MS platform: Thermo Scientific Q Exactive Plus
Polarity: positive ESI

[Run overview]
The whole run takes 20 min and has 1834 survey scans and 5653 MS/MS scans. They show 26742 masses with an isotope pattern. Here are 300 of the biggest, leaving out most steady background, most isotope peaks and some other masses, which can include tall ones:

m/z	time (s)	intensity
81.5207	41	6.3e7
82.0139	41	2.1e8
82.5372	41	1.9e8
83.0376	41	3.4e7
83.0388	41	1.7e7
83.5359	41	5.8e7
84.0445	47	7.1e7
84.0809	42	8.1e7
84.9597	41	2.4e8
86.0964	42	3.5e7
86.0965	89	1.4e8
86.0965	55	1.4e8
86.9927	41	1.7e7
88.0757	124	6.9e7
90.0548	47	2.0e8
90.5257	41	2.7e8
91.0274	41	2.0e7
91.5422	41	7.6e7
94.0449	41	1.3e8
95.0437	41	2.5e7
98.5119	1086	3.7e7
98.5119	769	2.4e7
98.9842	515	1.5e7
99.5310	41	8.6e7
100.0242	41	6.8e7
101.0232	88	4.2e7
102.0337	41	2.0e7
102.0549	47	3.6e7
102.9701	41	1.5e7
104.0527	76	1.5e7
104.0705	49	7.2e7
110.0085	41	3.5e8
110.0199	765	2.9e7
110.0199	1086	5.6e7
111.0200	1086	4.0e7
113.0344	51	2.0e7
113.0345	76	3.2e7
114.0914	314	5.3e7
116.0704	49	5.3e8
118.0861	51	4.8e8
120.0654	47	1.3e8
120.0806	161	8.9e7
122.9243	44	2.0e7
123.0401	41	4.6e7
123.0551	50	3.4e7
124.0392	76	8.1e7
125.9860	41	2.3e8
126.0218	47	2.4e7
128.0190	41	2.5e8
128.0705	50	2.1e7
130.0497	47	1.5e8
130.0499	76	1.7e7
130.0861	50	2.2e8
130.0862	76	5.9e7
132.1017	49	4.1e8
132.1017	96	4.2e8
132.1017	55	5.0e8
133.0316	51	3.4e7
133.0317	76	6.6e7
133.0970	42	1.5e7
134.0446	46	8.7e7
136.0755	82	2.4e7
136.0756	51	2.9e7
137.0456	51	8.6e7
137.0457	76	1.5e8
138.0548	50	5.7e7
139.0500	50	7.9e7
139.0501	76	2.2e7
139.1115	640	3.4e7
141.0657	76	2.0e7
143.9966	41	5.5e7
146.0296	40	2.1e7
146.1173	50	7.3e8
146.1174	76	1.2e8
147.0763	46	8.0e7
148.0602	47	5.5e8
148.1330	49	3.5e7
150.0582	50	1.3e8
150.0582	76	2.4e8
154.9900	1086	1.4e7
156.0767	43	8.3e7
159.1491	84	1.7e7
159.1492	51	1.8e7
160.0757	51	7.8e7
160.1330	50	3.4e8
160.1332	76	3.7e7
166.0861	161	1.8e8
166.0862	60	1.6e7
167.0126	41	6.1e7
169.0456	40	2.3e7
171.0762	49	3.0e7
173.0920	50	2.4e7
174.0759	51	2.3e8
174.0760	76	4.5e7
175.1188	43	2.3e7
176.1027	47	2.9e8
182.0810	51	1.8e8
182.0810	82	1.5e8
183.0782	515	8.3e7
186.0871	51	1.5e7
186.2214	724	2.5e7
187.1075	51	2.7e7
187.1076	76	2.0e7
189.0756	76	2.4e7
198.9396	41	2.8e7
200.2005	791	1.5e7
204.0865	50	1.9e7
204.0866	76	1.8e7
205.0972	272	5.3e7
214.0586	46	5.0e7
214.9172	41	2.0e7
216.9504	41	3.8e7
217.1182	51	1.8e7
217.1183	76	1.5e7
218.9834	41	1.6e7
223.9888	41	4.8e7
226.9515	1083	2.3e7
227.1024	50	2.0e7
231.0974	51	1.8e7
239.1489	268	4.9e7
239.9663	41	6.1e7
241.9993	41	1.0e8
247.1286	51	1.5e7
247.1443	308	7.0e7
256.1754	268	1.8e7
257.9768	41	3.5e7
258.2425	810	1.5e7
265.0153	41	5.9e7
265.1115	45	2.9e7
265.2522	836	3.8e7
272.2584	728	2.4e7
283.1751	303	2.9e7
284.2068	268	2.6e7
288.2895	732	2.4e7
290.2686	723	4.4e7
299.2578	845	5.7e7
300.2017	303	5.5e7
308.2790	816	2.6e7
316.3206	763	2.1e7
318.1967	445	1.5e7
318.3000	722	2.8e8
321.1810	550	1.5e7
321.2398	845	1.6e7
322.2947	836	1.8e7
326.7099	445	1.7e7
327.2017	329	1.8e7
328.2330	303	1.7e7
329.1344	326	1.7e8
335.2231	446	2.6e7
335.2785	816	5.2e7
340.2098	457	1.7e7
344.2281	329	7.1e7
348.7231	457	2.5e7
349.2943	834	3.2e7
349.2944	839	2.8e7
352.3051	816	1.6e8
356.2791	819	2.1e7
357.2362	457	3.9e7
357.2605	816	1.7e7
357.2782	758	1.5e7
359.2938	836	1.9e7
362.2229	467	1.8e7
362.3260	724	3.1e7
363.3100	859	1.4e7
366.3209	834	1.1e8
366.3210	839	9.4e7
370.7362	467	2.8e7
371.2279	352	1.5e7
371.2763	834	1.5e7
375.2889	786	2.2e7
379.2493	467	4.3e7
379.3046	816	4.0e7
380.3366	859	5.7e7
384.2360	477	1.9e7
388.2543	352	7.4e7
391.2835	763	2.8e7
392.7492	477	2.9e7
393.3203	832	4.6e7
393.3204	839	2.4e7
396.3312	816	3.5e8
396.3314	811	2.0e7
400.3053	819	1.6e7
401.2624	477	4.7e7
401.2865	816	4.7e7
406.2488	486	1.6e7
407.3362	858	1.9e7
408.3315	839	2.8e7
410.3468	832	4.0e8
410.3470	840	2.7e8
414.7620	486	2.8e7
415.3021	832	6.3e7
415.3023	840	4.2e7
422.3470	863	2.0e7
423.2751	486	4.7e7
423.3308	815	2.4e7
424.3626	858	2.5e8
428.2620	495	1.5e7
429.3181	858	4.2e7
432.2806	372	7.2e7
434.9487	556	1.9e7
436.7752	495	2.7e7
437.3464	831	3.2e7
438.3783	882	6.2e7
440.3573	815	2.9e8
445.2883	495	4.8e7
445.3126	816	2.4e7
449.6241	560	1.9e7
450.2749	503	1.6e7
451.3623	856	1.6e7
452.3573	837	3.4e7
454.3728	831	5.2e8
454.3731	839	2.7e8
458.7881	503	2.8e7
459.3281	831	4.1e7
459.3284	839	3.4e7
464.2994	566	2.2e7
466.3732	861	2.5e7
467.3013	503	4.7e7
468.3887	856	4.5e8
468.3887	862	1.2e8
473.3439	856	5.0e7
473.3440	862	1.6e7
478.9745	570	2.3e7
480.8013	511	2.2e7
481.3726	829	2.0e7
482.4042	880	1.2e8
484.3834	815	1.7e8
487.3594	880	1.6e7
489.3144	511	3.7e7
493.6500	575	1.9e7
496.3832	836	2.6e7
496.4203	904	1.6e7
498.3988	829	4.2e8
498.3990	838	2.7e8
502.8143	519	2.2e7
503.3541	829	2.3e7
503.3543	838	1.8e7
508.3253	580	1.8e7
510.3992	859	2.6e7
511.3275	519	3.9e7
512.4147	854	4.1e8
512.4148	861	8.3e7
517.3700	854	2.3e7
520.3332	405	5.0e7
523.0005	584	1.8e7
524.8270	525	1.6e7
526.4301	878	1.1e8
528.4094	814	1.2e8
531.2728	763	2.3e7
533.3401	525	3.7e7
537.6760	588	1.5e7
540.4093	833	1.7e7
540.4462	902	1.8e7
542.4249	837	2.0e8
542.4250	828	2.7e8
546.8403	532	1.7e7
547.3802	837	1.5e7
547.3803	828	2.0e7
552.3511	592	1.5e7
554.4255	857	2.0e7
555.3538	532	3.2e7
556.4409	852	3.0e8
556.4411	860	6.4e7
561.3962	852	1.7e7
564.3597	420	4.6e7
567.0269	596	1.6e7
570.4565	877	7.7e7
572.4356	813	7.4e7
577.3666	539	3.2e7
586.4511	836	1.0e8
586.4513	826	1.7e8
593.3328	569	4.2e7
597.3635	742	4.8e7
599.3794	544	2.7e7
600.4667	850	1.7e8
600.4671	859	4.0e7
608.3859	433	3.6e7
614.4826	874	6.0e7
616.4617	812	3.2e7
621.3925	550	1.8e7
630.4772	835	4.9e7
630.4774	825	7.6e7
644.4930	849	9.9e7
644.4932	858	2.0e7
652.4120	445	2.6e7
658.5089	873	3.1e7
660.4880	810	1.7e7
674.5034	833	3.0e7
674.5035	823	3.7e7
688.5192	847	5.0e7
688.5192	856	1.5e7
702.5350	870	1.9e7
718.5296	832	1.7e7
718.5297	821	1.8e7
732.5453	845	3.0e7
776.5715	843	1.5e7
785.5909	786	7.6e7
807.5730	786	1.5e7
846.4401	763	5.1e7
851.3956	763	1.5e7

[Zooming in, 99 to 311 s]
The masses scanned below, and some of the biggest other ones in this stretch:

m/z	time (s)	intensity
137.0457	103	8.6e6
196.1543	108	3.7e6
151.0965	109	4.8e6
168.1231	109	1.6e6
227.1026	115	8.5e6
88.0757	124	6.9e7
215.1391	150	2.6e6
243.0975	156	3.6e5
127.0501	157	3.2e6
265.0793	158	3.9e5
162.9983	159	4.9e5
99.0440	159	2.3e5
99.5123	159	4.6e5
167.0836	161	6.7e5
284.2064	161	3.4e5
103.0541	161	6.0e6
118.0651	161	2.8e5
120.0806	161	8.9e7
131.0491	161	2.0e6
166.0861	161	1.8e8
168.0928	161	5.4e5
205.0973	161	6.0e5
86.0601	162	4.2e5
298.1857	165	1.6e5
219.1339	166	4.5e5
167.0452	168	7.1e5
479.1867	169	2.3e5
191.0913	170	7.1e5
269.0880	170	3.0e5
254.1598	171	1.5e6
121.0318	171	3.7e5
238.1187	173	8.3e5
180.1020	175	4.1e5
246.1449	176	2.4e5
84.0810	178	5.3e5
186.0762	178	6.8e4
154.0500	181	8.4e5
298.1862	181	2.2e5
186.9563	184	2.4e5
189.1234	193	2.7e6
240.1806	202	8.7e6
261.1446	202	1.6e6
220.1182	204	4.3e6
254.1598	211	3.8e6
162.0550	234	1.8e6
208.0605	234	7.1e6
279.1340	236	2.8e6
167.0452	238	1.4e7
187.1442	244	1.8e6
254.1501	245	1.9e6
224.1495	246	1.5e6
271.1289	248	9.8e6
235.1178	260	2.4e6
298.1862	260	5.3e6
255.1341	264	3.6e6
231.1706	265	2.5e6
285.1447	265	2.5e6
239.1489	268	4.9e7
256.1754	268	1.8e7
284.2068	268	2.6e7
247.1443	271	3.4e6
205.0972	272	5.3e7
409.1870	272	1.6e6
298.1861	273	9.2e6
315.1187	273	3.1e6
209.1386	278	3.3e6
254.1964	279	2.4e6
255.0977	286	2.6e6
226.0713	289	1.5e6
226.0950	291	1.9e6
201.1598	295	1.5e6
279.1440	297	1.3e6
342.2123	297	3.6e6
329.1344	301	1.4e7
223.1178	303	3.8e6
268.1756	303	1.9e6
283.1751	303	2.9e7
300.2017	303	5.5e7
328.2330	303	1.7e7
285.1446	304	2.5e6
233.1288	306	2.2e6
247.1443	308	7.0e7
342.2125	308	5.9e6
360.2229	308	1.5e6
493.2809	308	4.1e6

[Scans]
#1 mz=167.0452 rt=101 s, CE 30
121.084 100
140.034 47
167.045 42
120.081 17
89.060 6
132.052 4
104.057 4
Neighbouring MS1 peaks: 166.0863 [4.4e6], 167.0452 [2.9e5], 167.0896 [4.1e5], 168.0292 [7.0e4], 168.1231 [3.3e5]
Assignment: Best ion formula, uncertain: C7H7N2O3+. This spectrum alone may not be enough to confirm it. Much of the strong signal is not assigned to this ion. The spectrum may be mixed.

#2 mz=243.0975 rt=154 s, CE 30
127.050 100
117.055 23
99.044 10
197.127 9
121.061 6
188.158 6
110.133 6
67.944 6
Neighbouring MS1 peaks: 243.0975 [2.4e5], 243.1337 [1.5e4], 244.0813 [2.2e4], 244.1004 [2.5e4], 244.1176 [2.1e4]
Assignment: [M+H]+ of C10H14N2O5, probably Thymidine, Cc1cn(C2CC(O)C(CO)O2)c(=O)[nH]c1=O.
Fragment ions: 99.044 C5H7O2+; 117.055 C5H9O3+ (*C1CC(O)C(CO)O1); 121.061 C3H9N2O3+; 127.050 C5H7N2O2+ (*n1cc(C)c(=O)[nH]c1=O)
Structure candidates for C10H14N2O5 [M+H]+, most likely first: 84% Thymidine, Cc1cn(C2CC(O)C(CO)O2)c(=O)[nH]c1=O; 4% CC=C1C(=O)NC(=O)N1C1CC(O)C(CO)O1; 12% not listed

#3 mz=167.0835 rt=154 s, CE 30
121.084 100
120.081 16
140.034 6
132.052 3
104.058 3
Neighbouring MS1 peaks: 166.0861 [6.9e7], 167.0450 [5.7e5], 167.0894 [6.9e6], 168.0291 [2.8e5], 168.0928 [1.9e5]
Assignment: Low-mass fragments fit 120.081 C8H10N+. No confident formula. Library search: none. The spectrum may be mixed.

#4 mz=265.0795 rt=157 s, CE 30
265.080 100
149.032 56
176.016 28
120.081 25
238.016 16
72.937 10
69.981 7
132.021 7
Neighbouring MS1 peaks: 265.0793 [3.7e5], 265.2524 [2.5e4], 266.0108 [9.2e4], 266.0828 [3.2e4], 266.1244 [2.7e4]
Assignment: Comes out with scan 2, and the two masses fit one molecule, C10H14N2O5, as [M+H]+ there and [M+Na]+ here. Tentatively Thymidine, Cc1cn(C2CC(O)C(CO)O2)c(=O)[nH]c1=O (C10H14N2O5, [M+Na]+). Class: Pyrimidine nucleosides.
Fragment ions: 120.081 C8H10N+; 149.032 C5H6N2NaO2+; 265.080 C10H14N2NaO5+ precursor
Structure candidates for C10H14N2O5 [M+Na]+, most likely first: 59% Thymidine, Cc1cn(C2CC(O)C(CO)O2)c(=O)[nH]c1=O; 4% Cc1cn(C2OCC(O)C2CO)c(=O)nc1O; 37% not listed

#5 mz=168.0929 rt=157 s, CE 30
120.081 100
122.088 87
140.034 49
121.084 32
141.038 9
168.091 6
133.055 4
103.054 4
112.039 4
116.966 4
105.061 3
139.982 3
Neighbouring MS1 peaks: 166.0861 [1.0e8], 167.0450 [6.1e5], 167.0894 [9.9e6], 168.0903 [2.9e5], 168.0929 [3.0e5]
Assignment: Ion formula C9H12NO2+; adduct and structure open. The selected precursor is its M+2 isotope peak. The spectrum may be mixed.

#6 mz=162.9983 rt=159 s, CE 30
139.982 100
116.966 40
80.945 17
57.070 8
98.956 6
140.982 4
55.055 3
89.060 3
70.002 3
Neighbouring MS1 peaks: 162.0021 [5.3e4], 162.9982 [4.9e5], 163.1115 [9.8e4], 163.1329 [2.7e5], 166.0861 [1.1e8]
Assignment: Reads as inorganic or metal-containing ion.

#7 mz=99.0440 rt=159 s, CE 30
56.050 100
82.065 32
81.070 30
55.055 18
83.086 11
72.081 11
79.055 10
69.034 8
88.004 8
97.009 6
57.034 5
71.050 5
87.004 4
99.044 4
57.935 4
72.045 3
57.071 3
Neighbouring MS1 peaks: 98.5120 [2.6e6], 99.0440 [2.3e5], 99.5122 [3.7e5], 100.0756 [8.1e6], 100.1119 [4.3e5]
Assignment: Ion formula C5H7O2+; adduct and structure open. Possibly formed in the source. Much of the strong signal is not assigned to this ion. The spectrum may be mixed.

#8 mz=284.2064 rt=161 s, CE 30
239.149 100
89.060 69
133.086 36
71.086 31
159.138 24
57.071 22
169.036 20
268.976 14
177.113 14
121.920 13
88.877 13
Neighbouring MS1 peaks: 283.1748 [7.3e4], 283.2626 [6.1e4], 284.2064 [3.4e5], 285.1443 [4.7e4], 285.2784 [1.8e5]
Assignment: Likely formula C12H26O6 ([M+NH4]+, ion C12H30NO6+). This scan alone may not settle the call.
Fragment ions: 57.071 C4H9+; 71.086 C5H11+; 89.060 C4H9O2+; 159.138 C9H19O2+; 239.149 C10H23O6+ (C2H7N lost)
Structure candidates for C12H26O6 [M+NH4]+, most likely first: 49% 3,6,9,12,15-Pentaoxaheptadecan-1-ol, CCOCCOCCOCCOCCOCCO; 51% not listed

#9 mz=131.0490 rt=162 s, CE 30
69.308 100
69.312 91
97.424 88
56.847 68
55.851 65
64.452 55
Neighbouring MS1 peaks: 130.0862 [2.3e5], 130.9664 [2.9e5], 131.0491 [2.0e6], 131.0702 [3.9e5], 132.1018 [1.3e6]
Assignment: Best ion formula, uncertain: C9H7O+. This scan alone may not settle the call. Much of the strong signal is not assigned to this ion.

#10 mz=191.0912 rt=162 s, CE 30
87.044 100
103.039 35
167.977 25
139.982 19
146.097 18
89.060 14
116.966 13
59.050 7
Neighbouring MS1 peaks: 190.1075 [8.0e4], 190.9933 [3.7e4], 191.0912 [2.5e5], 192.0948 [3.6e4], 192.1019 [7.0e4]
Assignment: Ion formula C8H15O5+; adduct and structure open.
Fragment ions: 59.050 C3H7O+; 87.044 C4H7O2+; 89.060 C4H9O2+; 103.039 C4H7O3+ (C4H8O2 lost)

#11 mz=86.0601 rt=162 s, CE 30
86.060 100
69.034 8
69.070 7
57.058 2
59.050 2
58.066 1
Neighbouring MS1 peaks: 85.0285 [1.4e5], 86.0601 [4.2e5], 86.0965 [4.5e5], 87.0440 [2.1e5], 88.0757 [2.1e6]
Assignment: Likely formula C4H7NO ([M+H]+, ion C4H8NO+).
Fragment ions: 58.066 C3H8N+ (CO lost); 59.050 C3H7O+ (HCN lost); 69.034 C4H5O+ (NH3 lost); 86.060 C4H8NO+ precursor
Structure candidates, most likely first: 6% 2-Pyrrolidinone, OC1=NCCC1 as [M+H]+; 4% gamma-Aminobutyric acid, NCCCC(=O)O as [M+H-H2O]+; 90% not listed

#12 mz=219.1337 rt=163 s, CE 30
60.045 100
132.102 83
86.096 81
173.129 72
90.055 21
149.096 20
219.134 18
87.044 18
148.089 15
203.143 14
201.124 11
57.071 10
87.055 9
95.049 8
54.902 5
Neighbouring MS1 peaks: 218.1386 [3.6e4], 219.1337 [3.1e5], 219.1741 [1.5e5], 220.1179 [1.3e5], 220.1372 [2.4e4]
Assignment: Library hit: Serylleucine; C9H18N2O4; [M+H]+; CC(C)CC(NC(=O)C(N)CO)C(=O)O. A positional isomer or stereoisomer could give the same spectrum.
Fragment ions: 60.045 C2H6NO+; 86.096 C5H12N+; 87.055 C3H7N2O+; 90.055 C3H8NO2+; 132.102 C6H14NO2+ (C3H5NO2 lost); 173.129 C8H17N2O2+ (CH2O2 lost); 201.124 C9H17N2O3+ (H2O lost); 219.134 C9H19N2O4+ precursor

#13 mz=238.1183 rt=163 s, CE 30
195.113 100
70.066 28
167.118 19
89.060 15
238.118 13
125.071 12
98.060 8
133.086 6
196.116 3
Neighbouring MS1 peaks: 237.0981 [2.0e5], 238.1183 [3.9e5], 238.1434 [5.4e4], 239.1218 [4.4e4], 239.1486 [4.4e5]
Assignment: Ion formula C11H16N3O3+; adduct and structure open.
Fragment ions: 70.066 C4H8N+; 98.060 C5H8NO+; 125.071 C6H9N2O+; 167.118 C9H15N2O+ (C2HNO2 lost); 195.113 C10H15N2O2+ (HNCO lost); 238.118 C11H16N3O3+ precursor

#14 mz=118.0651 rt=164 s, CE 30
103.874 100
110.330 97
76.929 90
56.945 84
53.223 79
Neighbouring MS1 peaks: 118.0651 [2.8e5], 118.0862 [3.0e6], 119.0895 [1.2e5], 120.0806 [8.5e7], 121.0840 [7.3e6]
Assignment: Best ion formula, uncertain: C8H8N+. Much of the strong signal is not assigned to this ion. The spectrum may be mixed.

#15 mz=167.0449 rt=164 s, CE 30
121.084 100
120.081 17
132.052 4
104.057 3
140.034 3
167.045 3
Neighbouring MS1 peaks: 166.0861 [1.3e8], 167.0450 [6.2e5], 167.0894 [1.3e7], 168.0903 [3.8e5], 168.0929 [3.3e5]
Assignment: Best ion formula, uncertain: C7H7N2O3+. This spectrum alone may not be enough to confirm it. Much of the strong signal is not assigned to this ion. The spectrum may be mixed.

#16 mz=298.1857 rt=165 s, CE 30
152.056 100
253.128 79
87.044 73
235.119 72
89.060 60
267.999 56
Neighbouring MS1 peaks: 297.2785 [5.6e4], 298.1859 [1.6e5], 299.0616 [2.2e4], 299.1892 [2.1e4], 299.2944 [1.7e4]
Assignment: Best ion formula, uncertain: C12H28NO7+. This scan alone may not settle the call.
Fragment ions: 87.044 C4H7O2+; 89.060 C4H9O2+; 235.119 C10H19O6+; 253.128 C10H21O7+ (C2H7N lost)

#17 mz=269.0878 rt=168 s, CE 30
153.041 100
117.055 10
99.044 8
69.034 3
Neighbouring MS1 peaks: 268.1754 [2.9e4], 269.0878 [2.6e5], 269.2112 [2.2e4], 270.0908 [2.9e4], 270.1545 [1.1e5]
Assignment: Likely formula C10H12N4O5 ([M+H]+, ion C10H13N4O5+).
Fragment ions: 99.044 C5H7O2+; 117.055 C5H9O3+; 153.041 C5H5N4O2+
Structure candidates for C10H12N4O5 [M+H]+, most likely first: 6% O=c1[nH]c(=O)c2ncn(C3CC(O)C(CO)O3)c2[nH]1; 4% xanthosine, O=c1nc(O)c2c(ncn2C2CC(O)C(CO)O2)[nH]1; 90% not listed

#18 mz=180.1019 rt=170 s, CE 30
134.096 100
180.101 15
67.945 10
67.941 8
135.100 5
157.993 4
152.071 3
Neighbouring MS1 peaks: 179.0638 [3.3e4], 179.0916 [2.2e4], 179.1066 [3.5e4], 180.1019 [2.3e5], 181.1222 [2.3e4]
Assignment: Tentatively N-Methylphenylalanine, CNC(Cc1ccccc1)C(=O)O (C10H13NO2, [M+H]+). This scan alone may not settle the call.
Fragment ions: 134.096 C9H12N+ (CH2O2 lost); 180.101 C10H14NO2+ precursor
Structure candidates for C10H13NO2 [M+H]+, most likely first: 60% N-Methylphenylalanine, CNC(Cc1ccccc1)C(=O)O; 40% not listed

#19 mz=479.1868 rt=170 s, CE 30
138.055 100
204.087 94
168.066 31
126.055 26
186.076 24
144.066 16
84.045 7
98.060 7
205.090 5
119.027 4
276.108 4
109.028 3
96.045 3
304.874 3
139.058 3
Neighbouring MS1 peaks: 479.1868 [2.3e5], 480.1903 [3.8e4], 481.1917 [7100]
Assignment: Likely (NAG)(NAM)-None, CC(=O)NC1C(OC2C(CO)OC(O)C(NC(C)=O)C2OC(C)C(=O)O)OC(CO)C(O)C1O or a close isomer (C19H32N2O13, [M+H-H2O]+).
Fragment ions: 84.045 C4H6NO+; 98.060 C5H8NO+; 126.055 C6H8NO2+; 138.055 C7H8NO2+; 144.066 C6H10NO3+; 168.066 C8H10NO3+; 186.076 C8H12NO4+; 204.087 C8H14NO5+
Structure candidates, most likely first: 48% (NAG)(NAM)-None, CC(=O)NC1C(OC2C(CO)OC(O)C(NC(C)=O)C2OC(C)C(=O)O)OC(CO)C(O)C1O as [M+H-H2O]+; 7% (NAG)(anNAM)-None, CC(=O)NC1C(OC2C3COC(O3)C(NC(C)=O)C2OC(C)C(=O)O)OC(CO)C(O)C1O as [M+H]+; 7% beta-MurNAc-(1->4)-GlcpNAc, CC(=O)NC1C(O)OC(CO)C(OC2OC(CO)C(O)C(OC(C)C(=O)O)C2NC(C)=O)C1O as [M+H-H2O]+; 3% CC(=O)NC1C(OC(=O)C(C)OC2C(O)C(CO)OC(O)C2NC(C)=O)OC(CO)C(O)C1O as [M+H-H2O]+; 35% not listed

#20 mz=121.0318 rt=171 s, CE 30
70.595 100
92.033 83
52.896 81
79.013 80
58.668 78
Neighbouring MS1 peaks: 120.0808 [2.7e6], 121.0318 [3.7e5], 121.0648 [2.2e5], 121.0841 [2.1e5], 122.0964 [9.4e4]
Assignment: Best ion formula, uncertain: C4H9O2S+. Much of the strong signal is not assigned to this ion. The spectrum may be mixed.

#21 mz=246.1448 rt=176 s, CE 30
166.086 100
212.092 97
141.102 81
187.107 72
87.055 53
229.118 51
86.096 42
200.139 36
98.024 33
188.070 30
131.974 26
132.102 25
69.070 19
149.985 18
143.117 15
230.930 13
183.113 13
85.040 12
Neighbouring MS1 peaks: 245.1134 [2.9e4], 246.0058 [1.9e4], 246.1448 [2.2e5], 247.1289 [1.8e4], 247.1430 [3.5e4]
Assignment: Likely formula C10H19N3O4 ([M+H]+, ion C10H20N3O4+).
Fragment ions: 69.070 C5H9+; 85.040 C3H5N2O+; 86.096 C5H12N+; 87.055 C3H7N2O+; 98.024 C4H4NO2+; 132.102 C6H14NO2+; 141.102 C7H13N2O+; 143.117 C7H15N2O+; 166.086 C9H12NO2+; 183.113 C9H15N2O2+ (CH5NO2 lost); 187.107 C8H15N2O3+ (C2H5NO lost); 200.139 C9H18N3O2+ (CH2O2 lost); 229.118 C10H17N2O4+ (NH3 lost)

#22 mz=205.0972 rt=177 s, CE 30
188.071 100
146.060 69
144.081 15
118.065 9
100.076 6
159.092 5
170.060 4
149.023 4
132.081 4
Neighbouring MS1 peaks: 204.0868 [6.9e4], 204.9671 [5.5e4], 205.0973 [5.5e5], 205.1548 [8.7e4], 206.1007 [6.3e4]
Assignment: [M+H]+ of Tryptophan (C11H12N2O2); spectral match. c12ccccc1c(CC(N)C(=O)O)c[nH]2 Ambiguous: O=C(O)CNCc1c[nH]c2ccccc12 fits too.
Fragment ions: 118.065 C8H8N+ (C3H5NO2 lost); 132.081 C9H10N+ (C2H3NO2 lost); 144.081 C10H10N+ (CH3NO2 lost); 146.060 C9H8NO+ (C2H5NO lost); 159.092 C10H11N2+ (CH2O2 lost); 170.060 C11H8NO+ (H2O + NH3 lost); 188.071 C11H10NO2+ (NH3 lost)

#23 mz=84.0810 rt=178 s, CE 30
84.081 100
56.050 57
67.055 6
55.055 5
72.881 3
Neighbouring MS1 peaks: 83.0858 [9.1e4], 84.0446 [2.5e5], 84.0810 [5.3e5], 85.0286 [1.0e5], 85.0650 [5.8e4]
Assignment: Ion formula C5H10N+; adduct and structure open.
Fragment ions: 55.055 C4H7+ (CH3N lost); 56.050 C3H6N+ (C2H4 lost); 67.055 C5H7+ (NH3 lost); 84.081 C5H10N+ precursor
Structure candidates, most likely first: 21% Prolinol, OCC1CCCN1 as [M+H-H2O]+; 10% piperidin-3-ol, OC1CCCNC1 as [M+H-H2O]+; 5% Tetrahydropyridine, C1=CNCCC1 as [M+H]+; 64% not listed

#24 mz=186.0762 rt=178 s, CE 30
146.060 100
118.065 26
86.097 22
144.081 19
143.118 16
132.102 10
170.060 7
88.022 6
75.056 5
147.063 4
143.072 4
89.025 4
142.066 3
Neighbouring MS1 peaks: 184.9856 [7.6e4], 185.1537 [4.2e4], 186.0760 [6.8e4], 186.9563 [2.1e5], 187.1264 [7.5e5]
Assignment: Best ion formula, uncertain: C8H12NO4+. This scan alone may not settle the call. Much of the strong signal is not assigned to this ion.

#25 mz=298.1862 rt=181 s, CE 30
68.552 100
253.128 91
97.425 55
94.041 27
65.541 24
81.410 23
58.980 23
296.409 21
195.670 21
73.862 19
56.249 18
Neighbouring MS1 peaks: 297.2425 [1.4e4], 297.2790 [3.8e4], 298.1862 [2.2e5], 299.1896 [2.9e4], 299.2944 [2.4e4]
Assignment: Ion formula C12H28NO7+; adduct and structure open. This scan alone may not settle the call. Much of the strong signal is not assigned to this ion.

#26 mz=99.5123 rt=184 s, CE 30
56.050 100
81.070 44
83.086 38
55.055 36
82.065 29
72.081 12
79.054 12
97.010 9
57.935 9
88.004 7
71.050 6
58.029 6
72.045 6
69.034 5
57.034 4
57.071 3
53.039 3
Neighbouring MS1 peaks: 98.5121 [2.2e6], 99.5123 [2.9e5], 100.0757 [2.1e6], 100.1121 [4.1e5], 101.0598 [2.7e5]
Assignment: No confident formula. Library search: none. The spectrum may be mixed.

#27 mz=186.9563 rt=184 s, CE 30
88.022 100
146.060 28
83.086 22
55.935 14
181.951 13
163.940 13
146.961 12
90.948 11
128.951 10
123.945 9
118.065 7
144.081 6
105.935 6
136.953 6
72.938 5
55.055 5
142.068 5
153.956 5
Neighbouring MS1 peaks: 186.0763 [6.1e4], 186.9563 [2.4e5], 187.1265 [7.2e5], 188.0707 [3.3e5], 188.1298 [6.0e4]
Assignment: Probably not a sample metabolite as such: iron adduct ion, FeC4H5NO4+. This scan alone may not settle the call. The spectrum may be mixed.

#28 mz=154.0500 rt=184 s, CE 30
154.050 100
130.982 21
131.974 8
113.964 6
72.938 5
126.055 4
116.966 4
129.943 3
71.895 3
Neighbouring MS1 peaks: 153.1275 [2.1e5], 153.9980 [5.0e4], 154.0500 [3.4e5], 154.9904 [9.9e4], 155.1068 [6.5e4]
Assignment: Reads as inorganic or metal-containing ion.

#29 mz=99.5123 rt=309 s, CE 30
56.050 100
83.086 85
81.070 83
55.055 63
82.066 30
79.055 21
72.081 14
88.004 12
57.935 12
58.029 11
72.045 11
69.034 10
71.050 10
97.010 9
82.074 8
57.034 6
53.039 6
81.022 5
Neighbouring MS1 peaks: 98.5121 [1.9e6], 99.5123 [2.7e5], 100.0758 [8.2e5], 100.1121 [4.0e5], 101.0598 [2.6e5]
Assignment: No confident formula. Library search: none. The spectrum may be mixed.

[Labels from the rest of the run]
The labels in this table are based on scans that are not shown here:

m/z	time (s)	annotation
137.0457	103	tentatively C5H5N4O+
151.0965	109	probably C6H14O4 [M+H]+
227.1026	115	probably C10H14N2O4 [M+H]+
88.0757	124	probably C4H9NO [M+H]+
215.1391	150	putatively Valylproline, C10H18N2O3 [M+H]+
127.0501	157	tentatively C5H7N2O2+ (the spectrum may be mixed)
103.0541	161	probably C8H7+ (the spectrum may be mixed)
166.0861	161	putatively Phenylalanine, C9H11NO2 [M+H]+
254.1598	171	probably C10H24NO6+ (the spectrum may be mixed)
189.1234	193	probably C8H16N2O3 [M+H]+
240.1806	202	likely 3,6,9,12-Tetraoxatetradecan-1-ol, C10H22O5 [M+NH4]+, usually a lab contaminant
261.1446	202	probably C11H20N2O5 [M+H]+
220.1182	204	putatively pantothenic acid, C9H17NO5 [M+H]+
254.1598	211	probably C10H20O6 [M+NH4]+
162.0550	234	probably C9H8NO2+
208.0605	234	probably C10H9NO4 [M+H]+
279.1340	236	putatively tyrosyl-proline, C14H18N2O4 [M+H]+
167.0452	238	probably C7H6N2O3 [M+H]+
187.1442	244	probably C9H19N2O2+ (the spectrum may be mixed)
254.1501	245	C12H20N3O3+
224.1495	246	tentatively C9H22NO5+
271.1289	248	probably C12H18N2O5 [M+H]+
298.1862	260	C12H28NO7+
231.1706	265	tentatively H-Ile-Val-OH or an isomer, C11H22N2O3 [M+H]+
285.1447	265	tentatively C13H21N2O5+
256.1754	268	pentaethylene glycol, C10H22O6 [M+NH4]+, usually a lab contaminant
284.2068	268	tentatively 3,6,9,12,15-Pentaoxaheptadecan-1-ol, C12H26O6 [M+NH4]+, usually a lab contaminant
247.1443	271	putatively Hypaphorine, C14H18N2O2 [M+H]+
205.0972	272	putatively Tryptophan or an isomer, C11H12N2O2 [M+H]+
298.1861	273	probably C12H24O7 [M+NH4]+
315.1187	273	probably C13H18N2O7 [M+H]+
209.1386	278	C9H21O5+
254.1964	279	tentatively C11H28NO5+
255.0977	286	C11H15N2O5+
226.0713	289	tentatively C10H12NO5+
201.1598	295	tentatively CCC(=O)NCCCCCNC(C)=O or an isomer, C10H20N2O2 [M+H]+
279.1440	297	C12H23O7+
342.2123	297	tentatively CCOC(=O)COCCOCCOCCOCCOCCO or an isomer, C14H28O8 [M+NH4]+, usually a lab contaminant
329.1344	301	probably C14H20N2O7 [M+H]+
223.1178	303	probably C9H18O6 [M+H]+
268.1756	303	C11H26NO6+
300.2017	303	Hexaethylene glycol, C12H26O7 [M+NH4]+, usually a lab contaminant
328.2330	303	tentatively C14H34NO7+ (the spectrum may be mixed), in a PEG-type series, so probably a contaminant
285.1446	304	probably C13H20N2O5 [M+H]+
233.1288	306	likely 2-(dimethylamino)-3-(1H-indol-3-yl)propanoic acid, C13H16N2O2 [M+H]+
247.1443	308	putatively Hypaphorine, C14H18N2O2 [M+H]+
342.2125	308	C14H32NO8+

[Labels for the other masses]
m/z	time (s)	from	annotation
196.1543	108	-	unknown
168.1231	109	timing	probably [M+NH4]+ of the molecule that gives 151.0965 (C6H14O4)
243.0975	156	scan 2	likely Thymidine, C10H14N2O5 [M+H]+
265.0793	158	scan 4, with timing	probably [M+Na]+ of the molecule that gives 243.0975 (likely Thymidine)
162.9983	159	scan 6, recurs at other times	probably an inorganic or metal-containing ion (perhaps background, or a peak's tail)
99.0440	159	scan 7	probably C5H7O2+ (the spectrum may be mixed)
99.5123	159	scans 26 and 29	unknown
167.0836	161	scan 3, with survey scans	probably an isotope peak of 166.0861
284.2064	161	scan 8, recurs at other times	probably C12H26O6 [M+NH4]+ (perhaps background, or a peak's tail)
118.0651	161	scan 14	tentatively C8H8N+ (the spectrum may be mixed)
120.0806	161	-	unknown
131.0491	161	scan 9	tentatively C9H7O+ (the spectrum may be mixed)
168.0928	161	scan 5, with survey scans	probably an isotope peak of 166.0861
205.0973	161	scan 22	putatively Tryptophan or an isomer, C11H12N2O2 [M+H]+
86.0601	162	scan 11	probably C4H7NO [M+H]+
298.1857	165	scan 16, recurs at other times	tentatively C12H28NO7+ (perhaps background, or a peak's tail)
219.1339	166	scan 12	putatively Serylleucine or an isomer, C9H18N2O4 [M+H]+
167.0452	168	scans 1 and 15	tentatively C7H7N2O3+ (the spectrum may be mixed)
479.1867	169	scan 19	likely (NAG)(NAM)-None or an isomer, C19H32N2O13 [M+H-H2O]+
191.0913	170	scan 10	C8H15O5+
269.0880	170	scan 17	probably C10H12N4O5 [M+H]+
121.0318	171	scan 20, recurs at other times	tentatively C4H9O2S+ (the spectrum may be mixed) (perhaps background, or a peak's tail)
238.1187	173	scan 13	C11H16N3O3+
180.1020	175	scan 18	tentatively N-Methylphenylalanine, C10H13NO2 [M+H]+
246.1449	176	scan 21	probably C10H19N3O4 [M+H]+
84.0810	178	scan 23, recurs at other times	C5H10N+ (perhaps background, or a peak's tail)
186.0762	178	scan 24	tentatively C8H12NO4+ (the spectrum may be mixed)
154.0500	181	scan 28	probably an inorganic or metal-containing ion
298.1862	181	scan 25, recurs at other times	probably C12H28NO7+ (the spectrum may be mixed) (perhaps background, or a peak's tail)
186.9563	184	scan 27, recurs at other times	probably an iron adduct ion (perhaps background, or a peak's tail)
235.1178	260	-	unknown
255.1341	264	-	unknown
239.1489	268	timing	probably [M+H]+ of the molecule that gives 256.1754 (pentaethylene glycol), usually a lab contaminant
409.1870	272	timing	probably [2M+H]+ of the molecule that gives 205.0972 (putatively Tryptophan or an isomer)
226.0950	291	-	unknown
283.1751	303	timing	probably [M+H]+ of the molecule that gives 300.2017 (Hexaethylene glycol), usually a lab contaminant
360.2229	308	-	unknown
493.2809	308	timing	probably [2M+H]+ of the molecule that gives 247.1443 (putatively Hypaphorine)

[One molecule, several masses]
- At 109 s, 2 masses probably come from one molecule, C6H14O4: 151.0965 [M+H]+ and 168.1231 [M+NH4]+.
- At 156 s, 2 masses probably come from one molecule, likely Thymidine (C10H14N2O5): 243.0975 [M+H]+ and 265.0793 [M+Na]+.
- At 268 s, 2 masses probably come from one molecule, pentaethylene glycol (C10H22O6), usually a lab contaminant: 256.1754 [M+NH4]+ and 239.1489 [M+H]+.
- At 272 s, 2 masses probably come from one molecule, putatively Tryptophan or an isomer (C11H12N2O2): 205.0972 [M+H]+ and 409.1870 [2M+H]+.
- At 303 s, 2 masses probably come from one molecule, Hexaethylene glycol (C12H26O7), usually a lab contaminant: 300.2017 [M+NH4]+ and 283.1751 [M+H]+.
- At 308 s, 2 masses probably come from one molecule, putatively Hypaphorine (C14H18N2O2): 247.1443 [M+H]+ and 493.2809 [2M+H]+.